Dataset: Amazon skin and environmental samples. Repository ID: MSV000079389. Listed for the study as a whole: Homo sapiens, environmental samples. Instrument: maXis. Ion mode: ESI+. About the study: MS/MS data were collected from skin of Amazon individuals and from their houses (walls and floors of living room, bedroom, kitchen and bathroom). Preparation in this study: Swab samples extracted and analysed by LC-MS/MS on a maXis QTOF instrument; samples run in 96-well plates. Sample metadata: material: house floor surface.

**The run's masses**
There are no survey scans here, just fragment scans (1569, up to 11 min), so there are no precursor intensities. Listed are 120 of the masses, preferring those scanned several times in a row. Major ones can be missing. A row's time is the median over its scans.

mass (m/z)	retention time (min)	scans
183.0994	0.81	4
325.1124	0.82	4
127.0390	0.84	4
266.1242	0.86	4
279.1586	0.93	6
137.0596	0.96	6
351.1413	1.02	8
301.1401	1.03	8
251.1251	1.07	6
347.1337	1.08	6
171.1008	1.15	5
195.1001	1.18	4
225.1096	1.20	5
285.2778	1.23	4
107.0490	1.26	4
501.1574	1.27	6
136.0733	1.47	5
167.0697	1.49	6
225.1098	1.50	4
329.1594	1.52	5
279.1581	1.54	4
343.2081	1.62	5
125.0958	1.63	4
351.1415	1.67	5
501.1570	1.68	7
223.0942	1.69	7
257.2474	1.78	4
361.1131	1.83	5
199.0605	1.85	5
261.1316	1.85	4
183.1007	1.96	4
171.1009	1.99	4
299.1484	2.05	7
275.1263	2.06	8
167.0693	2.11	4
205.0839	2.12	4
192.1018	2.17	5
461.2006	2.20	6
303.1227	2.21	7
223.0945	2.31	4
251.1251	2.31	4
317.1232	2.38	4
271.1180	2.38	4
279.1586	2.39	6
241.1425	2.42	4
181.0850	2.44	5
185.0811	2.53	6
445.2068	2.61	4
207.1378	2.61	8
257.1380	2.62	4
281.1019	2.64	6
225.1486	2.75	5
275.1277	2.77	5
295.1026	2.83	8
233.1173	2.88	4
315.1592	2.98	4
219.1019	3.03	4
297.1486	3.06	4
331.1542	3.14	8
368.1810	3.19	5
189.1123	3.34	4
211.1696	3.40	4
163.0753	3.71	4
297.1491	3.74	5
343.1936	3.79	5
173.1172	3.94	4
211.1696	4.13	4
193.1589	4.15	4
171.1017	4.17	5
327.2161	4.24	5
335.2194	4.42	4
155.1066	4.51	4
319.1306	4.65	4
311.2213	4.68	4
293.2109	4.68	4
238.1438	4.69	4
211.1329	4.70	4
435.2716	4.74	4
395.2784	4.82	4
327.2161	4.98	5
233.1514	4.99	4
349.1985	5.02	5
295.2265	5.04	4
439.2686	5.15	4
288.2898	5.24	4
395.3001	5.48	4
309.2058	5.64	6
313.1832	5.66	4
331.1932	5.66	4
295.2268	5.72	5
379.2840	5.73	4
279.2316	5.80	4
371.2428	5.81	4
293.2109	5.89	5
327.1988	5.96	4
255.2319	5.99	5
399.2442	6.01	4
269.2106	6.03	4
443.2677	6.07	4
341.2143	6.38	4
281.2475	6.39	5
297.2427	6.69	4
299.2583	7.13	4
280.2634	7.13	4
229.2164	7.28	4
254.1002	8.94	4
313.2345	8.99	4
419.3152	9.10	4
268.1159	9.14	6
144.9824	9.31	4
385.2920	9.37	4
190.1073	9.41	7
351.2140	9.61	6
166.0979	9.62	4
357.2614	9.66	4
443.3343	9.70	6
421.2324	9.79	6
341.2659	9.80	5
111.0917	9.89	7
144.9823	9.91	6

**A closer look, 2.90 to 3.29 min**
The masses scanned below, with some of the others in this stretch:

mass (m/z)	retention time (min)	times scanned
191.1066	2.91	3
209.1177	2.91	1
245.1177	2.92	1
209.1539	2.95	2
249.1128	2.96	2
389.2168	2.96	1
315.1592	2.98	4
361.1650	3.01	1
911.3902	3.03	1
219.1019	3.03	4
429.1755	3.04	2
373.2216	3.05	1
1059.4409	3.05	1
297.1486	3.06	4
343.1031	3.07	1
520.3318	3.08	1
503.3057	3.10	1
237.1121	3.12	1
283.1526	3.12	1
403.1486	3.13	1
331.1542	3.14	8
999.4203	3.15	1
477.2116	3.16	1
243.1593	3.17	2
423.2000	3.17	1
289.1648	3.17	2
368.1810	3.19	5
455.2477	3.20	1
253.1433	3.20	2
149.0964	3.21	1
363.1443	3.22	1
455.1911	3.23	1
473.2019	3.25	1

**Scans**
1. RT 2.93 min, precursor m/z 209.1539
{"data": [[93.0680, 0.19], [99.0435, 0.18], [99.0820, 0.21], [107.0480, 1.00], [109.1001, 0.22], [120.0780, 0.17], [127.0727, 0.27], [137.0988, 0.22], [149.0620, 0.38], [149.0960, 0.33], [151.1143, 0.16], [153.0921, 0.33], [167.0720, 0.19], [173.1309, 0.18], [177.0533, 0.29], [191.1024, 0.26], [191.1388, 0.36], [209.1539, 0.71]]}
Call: Ion formula C13H21O2+; adduct and structure open. This scan alone may not settle the call.

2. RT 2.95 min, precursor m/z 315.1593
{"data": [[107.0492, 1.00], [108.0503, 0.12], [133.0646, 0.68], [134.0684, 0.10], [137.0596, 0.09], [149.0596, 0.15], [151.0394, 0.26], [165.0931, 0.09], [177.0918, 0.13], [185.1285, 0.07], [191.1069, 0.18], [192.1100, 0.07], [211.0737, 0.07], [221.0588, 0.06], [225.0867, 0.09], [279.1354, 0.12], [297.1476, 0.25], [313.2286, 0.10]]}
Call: [M+H]+ of C19H22O4; a weak lead is Platyphyllonol, O=C(CCc1ccc(O)cc1)CC(O)CCc1ccc(O)cc1 or something close to it. Confidence 0.65. Likely class: Diarylheptanoids.
Ranked candidates for C19H22O4 [M+H]+:
Platyphyllonol, O=C(CCc1ccc(O)cc1)CC(O)CCc1ccc(O)cc1: 0.34
other: 0.66
Peak formulas, by exact mass:
107.0492 C7H7O+
133.0646 C9H9O+ loss of C10H14O3
137.0596 C8H9O2+ loss of C11H14O2
149.0596 C9H9O2+ loss of C10H14O2
151.0394 C8H7O3+ loss of C11H16O
177.0918 C11H13O2+ loss of C8H10O2
191.1069 C12H15O2+ loss of C7H8O2
297.1476 C19H21O3+ loss of H2O

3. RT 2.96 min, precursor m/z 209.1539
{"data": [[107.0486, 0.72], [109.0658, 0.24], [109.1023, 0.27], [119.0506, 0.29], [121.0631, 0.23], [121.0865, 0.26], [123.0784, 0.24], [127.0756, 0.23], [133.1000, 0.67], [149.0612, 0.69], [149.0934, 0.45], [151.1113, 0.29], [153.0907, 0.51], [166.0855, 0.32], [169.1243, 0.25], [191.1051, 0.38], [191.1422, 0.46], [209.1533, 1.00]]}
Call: Ion formula C13H21O2+; adduct and structure open.

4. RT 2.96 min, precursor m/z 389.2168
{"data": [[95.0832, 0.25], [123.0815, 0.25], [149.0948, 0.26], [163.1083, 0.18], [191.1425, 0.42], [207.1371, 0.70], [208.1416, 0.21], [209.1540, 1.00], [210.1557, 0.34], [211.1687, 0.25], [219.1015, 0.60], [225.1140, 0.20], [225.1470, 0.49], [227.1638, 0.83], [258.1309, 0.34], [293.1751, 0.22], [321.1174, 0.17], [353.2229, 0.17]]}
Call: Likely formula C19H32O8 ([M+H]+, ion C19H33O8+).

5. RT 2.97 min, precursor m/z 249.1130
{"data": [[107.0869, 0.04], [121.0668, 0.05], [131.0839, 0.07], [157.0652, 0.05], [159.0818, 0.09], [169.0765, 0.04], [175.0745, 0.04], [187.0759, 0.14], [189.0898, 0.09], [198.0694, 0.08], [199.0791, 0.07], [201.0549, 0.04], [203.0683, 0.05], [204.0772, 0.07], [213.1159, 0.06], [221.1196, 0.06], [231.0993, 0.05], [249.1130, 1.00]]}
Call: Ion formula C14H17O4+; adduct and structure open. This scan alone may not settle the call.

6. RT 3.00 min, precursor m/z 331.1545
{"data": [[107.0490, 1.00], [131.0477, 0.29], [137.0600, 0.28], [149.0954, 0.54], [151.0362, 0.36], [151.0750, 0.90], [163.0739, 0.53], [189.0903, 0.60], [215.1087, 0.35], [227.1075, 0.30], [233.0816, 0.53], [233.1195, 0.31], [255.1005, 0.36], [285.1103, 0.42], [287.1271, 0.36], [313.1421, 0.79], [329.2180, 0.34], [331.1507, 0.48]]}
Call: [M+H]+ of C19H22O5, probably Tetrahydrosappanone A Trimethyl Ether, COc1ccc2c(c1)OCC(Cc1ccc(OC)c(OC)c1)C2O. Confidence 0.75.
Ranked candidates for C19H22O5 [M+H]+:
Tetrahydrosappanone A Trimethyl Ether, COc1ccc2c(c1)OCC(Cc1ccc(OC)c(OC)c1)C2O: 0.75
other: 0.25
Peak formulas, by exact mass:
107.0490 C7H7O+ hydroxybenzyl
137.0600 C8H9O2+ loss of C11H14O3
149.0954 C10H13O+ loss of C9H10O4
151.0750 C9H11O2+ loss of C10H12O3
189.0903 C12H13O2+ loss of C7H10O3
227.1075 C15H15O2+ loss of C4H8O3
233.0816 C13H13O4+ loss of C6H10O
255.1005 C16H15O3+ loss of C3H8O2
285.1103 C17H17O4+ loss of C2H6O
287.1271 C17H19O4+ loss of C2H4O
313.1421 C19H21O4+ loss of H2O
331.1507 C19H23O5+ (precursor)

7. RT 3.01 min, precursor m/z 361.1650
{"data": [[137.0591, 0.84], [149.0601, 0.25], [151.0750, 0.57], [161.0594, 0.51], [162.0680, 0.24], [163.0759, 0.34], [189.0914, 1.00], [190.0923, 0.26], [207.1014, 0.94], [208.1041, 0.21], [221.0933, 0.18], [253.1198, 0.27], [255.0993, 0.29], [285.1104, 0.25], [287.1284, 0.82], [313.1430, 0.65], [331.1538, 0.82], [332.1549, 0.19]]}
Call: Ion formula C20H25O6+; adduct and structure open. Confidence 1.00.
Peak formulas, by exact mass:
137.0591 C8H9O2+
149.0601 C9H9O2+
151.0750 C9H11O2+
161.0594 C10H9O2+
162.0680 C10H10O2+•
163.0759 C10H11O2+ loss of C10H14O4
189.0914 C12H13O2+ loss of C8H12O4
207.1014 C12H15O3+ loss of C8H10O3
285.1104 C17H17O4+ loss of C3H8O2
287.1284 C17H19O4+ loss of C3H6O2
313.1430 C19H21O4+ loss of CH4O2
331.1538 C19H23O5+ loss of CH2O

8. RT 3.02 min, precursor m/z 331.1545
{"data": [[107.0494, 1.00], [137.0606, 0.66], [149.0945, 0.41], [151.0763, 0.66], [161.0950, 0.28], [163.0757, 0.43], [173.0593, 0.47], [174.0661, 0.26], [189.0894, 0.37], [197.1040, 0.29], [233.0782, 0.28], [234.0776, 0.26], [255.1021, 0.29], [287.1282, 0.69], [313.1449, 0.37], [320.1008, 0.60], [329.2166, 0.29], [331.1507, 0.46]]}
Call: Likely formula C19H22O5 ([M+H]+, ion C19H23O5+).

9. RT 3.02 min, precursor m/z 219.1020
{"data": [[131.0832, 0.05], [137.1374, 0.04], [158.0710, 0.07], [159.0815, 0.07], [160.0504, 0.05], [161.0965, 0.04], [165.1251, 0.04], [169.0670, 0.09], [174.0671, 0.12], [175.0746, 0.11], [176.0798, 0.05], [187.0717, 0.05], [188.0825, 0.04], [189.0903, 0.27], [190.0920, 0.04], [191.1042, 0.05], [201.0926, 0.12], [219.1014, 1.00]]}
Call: Ion formula C13H15O3+; adduct and structure open.

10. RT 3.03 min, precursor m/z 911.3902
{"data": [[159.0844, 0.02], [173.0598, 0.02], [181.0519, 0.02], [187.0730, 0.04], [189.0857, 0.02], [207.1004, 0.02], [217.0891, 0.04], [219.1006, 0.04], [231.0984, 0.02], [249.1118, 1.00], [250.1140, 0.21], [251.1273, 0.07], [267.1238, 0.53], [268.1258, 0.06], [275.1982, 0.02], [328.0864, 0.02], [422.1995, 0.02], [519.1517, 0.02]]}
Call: Ion formula probably C42H64NaO20+. This ion alone may not settle the call. Confidence 0.52.
Peak formulas, by exact mass:
249.1118 C14H17O4+
251.1273 C14H19O4+
267.1238 C14H19O5+

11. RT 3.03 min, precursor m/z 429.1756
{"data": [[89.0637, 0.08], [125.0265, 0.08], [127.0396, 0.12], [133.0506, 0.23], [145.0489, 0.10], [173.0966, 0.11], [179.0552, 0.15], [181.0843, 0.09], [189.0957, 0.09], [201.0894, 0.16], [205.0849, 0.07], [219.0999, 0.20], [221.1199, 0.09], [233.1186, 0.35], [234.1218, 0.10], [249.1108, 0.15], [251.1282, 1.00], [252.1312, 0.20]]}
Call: Ion formula probably C20H29O10+. This scan alone may not settle the call. Confidence 0.86.
Peak formulas, by exact mass:
127.0396 C6H7O3+
145.0489 C6H9O4+
173.0966 C12H13O+
179.0552 C6H11O6+
205.0849 C12H13O3+
233.1186 C14H17O3+ loss of C6H12O7
249.1108 C14H17O4+ loss of C6H12O6
251.1282 C14H19O4+ loss of C6H10O6

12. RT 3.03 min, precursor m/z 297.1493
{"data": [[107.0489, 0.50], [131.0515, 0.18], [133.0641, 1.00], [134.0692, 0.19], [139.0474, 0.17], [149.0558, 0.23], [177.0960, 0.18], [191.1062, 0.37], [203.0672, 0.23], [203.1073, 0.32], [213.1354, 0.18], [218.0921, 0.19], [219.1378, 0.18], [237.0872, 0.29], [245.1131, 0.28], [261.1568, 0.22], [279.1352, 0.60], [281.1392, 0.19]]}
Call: Likely formula C19H20O3 ([M+H]+, ion C19H21O3+). Some main peaks are unassigned, so the spectrum may be mixed.

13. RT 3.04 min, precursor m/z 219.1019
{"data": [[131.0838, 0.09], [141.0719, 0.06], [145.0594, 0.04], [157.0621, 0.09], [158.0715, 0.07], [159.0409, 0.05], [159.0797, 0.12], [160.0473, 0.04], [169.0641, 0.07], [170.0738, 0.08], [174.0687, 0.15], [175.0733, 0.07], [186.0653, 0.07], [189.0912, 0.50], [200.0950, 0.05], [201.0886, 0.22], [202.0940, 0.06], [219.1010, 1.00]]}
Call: Ion formula C13H15O3+; adduct and structure open. This scan alone may not settle the call.

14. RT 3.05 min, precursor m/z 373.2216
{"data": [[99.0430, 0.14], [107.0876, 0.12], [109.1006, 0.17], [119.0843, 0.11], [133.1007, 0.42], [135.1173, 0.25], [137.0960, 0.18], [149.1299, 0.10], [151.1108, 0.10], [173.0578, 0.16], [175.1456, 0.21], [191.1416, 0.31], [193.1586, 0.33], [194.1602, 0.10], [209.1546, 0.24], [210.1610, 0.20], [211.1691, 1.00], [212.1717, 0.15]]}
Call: Likely formula C19H32O7 ([M+H]+, ion C19H33O7+). Confidence 0.95.
Peak formulas, by exact mass:
109.1006 C8H13+
133.1007 C10H13+
135.1173 C10H15+
137.0960 C9H13O+
151.1108 C10H15O+
193.1586 C13H21O+ loss of C6H12O6
209.1546 C13H21O2+ loss of C6H12O5
211.1691 C13H23O2+ loss of C6H10O5

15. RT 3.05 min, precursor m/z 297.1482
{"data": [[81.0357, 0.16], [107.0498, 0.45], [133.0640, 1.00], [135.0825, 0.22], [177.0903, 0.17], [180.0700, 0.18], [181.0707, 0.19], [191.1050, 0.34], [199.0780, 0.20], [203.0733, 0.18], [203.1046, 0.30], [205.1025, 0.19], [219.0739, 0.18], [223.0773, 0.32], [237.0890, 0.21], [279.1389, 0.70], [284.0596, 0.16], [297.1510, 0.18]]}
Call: Ion formula probably C19H21O3+.

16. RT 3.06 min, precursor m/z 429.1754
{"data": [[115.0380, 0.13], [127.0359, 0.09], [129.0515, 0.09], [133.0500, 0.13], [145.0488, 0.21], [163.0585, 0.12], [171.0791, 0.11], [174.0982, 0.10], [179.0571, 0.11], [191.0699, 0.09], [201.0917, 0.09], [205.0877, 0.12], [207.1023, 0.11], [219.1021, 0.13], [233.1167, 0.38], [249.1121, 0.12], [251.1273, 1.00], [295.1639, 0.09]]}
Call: Ion formula probably C20H29O10+. Confidence 0.54.
Peak formulas, by exact mass:
115.0380 C5H7O3+
133.0500 C5H9O4+
145.0488 C6H9O4+
191.0699 C11H11O3+
201.0917 C13H13O2+
207.1023 C12H15O3+
219.1021 C13H15O3+
233.1167 C14H17O3+ loss of C6H12O7
249.1121 C14H17O4+ loss of C6H12O6
251.1273 C14H19O4+ loss of C6H10O6

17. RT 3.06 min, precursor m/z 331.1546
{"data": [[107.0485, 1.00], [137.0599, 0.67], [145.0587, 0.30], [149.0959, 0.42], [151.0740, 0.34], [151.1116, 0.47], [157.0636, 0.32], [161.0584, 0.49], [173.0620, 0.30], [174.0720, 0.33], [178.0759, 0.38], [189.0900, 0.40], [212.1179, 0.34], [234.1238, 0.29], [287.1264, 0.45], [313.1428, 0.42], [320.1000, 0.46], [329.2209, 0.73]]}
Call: [M+H]+ of C19H22O5; a weak lead is Tetrahydrosappanone A Trimethyl Ether, COc1ccc2c(c1)OCC(Cc1ccc(OC)c(OC)c1)C2O or something close to it.

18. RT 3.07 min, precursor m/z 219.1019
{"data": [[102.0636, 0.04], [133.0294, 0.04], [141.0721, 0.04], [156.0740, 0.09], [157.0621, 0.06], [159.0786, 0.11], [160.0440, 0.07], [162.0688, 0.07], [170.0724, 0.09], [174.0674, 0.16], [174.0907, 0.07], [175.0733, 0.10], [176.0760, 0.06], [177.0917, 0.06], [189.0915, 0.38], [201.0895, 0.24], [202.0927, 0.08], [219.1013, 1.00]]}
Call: Ion formula C13H15O3+; adduct and structure open.

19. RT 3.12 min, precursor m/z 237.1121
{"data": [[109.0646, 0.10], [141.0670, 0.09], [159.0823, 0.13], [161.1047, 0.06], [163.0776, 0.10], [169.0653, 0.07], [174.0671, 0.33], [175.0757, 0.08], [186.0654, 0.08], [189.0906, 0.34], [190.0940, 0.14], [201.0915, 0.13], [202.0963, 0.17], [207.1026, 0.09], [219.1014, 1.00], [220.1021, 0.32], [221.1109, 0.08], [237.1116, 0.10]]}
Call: Likely formula C13H16O4 ([M+H]+, ion C13H17O4+). Confidence 0.74.
Peak formulas, by exact mass:
109.0646 C7H9O+ loss of C6H8O3
169.0653 C12H9O+
174.0671 C11H10O2+•
175.0757 C11H11O2+ loss of C2H6O2
189.0906 C12H13O2+ loss of CH4O2
201.0915 C13H13O2+ loss of 2 H2O
207.1026 C12H15O3+ loss of CH2O
219.1014 C13H15O3+ loss of H2O
237.1116 C13H17O4+ (precursor)

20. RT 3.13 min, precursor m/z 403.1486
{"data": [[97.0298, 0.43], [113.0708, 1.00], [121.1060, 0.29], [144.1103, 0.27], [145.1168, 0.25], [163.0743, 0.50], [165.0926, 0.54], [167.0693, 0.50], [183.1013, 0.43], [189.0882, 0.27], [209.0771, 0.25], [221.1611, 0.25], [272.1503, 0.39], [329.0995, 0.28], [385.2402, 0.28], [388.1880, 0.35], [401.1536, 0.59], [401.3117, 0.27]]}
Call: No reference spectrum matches. No formula scored well. By mass alone: 113.0708 C5H9N2O+.

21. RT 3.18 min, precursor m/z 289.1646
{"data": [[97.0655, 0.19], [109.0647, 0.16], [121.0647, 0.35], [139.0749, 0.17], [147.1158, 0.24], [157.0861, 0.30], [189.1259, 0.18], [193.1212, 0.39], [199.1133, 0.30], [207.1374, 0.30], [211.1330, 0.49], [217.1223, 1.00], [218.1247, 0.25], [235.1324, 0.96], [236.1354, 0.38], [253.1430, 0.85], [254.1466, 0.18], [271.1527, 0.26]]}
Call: Likely formula C14H24O6 ([M+H]+, ion C14H25O6+). Confidence 0.95.
Ranked candidates for C14H24O6 [M+H]+:
3,10-dihydroxy-4,9-dimethyldodec-6-enedioic acid, CC(CC=CCC(C)C(O)CC(=O)O)C(O)CC(=O)O: 0.30
other: 0.70
Peak formulas, by exact mass:
97.0655 C6H9O+ loss of C8H16O5
109.0647 C7H9O+ loss of C7H16O5
121.0647 C8H9O+
139.0749 C8H11O2+ loss of C6H14O4
147.1158 C11H15+
157.0861 C8H13O3+ loss of C6H12O3
193.1212 C12H17O2+
207.1374 C13H19O2+
211.1330 C12H19O3+ loss of C2H6O3
217.1223 C14H17O2+
235.1324 C14H19O3+ loss of 3 H2O
253.1430 C14H21O4+ loss of 2 H2O
271.1527 C14H23O5+ loss of H2O

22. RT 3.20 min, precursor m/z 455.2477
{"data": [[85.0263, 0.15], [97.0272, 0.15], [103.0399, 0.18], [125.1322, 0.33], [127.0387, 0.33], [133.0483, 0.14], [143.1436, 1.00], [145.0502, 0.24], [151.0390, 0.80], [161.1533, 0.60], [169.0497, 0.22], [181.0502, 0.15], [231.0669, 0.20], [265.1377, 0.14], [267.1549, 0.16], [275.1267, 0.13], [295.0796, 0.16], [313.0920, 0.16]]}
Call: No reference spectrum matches. No formula scored well. By mass alone: 161.1533 C9H21O2+, 143.1436 C9H19O+, 125.1322 C9H17+, 103.0399 C4H7O3+.

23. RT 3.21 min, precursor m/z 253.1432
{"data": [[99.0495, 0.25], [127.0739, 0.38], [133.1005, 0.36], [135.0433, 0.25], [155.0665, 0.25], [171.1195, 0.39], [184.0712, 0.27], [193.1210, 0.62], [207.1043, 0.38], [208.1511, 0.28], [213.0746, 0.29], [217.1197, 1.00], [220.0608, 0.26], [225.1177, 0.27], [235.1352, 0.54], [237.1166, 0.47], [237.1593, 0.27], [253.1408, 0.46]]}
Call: Ion formula probably C14H21O4+. Some main peaks are unassigned, so the spectrum may be mixed.

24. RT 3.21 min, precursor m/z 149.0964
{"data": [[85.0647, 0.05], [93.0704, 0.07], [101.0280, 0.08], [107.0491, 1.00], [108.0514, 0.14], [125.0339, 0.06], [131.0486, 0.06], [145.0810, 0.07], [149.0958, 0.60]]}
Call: Ion formula C10H13O+; adduct and structure open. Confidence 1.00.
Peak formulas, by exact mass:
85.0647 C5H9O+ loss of C5H4
93.0704 C7H9+ loss of C3H4O
107.0491 C7H7O+ loss of C3H6
149.0958 C10H13O+ (precursor)

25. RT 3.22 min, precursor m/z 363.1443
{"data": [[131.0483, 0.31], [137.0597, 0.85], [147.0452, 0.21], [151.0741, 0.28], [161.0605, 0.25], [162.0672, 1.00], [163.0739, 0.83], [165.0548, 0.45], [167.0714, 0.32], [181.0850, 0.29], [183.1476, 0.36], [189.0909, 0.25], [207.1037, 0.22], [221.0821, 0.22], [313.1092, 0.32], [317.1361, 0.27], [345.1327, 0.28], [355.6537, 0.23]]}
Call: Likely formula C19H22O7 ([M+H]+, ion C19H23O7+).

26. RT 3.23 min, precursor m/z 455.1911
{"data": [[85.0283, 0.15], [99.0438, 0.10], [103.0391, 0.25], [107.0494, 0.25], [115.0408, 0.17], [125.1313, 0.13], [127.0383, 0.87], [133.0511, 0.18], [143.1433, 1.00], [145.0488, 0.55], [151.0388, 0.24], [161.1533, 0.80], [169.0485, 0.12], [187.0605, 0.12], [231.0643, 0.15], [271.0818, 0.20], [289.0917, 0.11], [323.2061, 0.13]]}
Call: Ion formula probably C22H31O10+. Confidence 0.81.
Peak formulas, by exact mass:
85.0283 C4H5O2+
99.0438 C5H7O2+
103.0391 C4H7O3+
107.0494 C7H7O+
127.0383 C6H7O3+
143.1433 C9H19O+
145.0488 C6H9O4+
151.0388 C8H7O3+
161.1533 C9H21O2+
169.0485 C8H9O4+
187.0605 C8H11O5+
231.0643 C13H11O4+
271.0818 C12H15O7+ loss of C10H16O3
289.0917 C12H17O8+ loss of C10H14O2

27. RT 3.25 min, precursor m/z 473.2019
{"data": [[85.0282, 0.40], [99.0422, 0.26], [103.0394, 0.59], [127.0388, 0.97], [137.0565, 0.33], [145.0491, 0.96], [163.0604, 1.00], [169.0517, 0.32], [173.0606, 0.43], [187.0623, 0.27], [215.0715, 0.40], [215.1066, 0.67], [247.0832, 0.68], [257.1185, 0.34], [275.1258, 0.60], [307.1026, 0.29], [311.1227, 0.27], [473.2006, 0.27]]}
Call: Ion formula probably C22H33O11+. Confidence 0.89.
Peak formulas, by exact mass:
85.0282 C4H5O2+
103.0394 C4H7O3+
127.0388 C6H7O3+
145.0491 C6H9O4+
163.0604 C6H11O5+
173.0606 C11H9O2+
215.0715 C13H11O3+
215.1066 C14H15O2+
257.1185 C16H17O3+
307.1026 C12H19O9+ loss of C10H14O2
473.2006 C22H33O11+ (precursor)

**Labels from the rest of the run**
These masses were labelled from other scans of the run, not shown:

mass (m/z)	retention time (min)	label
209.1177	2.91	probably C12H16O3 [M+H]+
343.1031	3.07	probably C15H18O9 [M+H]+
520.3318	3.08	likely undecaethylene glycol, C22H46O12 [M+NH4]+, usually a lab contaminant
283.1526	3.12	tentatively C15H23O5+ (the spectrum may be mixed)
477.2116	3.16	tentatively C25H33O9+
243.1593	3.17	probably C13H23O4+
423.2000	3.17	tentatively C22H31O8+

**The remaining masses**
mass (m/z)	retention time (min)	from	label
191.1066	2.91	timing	probably [M+H-H2O]+ of the molecule that gives 209.1177 (C12H16O3)
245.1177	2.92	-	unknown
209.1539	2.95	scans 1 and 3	probably C13H21O2+
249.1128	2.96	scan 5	probably C14H17O4+
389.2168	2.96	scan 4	probably C19H32O8 [M+H]+
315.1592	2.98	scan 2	tentatively Platyphyllonol or an isomer, C19H22O4 [M+H]+
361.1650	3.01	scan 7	C20H25O6+
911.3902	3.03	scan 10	tentatively C42H64NaO20+
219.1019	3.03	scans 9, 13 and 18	probably C13H15O3+
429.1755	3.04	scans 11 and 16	tentatively C20H29O10+
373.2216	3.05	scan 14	probably C19H32O7 [M+H]+
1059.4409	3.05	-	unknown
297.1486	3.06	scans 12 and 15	probably C19H20O3 [M+H]+ (the spectrum may be mixed)
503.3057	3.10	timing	probably [M+H]+ of the molecule that gives 520.3318 (likely undecaethylene glycol), usually a lab contaminant
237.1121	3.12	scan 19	probably C13H16O4 [M+H]+
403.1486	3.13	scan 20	unknown
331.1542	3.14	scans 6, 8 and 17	likely Tetrahydrosappanone A Trimethyl Ether, C19H22O5 [M+H]+
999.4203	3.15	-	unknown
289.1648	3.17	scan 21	probably C14H24O6 [M+H]+
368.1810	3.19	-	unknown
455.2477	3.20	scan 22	unknown
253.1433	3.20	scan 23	tentatively C14H21O4+ (the spectrum may be mixed)
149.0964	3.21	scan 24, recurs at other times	C10H13O+ (perhaps background, or a peak's tail)
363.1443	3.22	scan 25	probably C19H22O7 [M+H]+
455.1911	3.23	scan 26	tentatively C22H31O10+
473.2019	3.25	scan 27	tentatively C22H33O11+

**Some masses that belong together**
- At 2.91 min, 2 masses probably come from one molecule, C12H16O3: 209.1177 [M+H]+ and 191.1066 [M+H-H2O]+.
- At 3.08 min, 2 masses probably come from one molecule, likely undecaethylene glycol (C22H46O12), usually a lab contaminant: 520.3318 [M+NH4]+ and 503.3057 [M+H]+.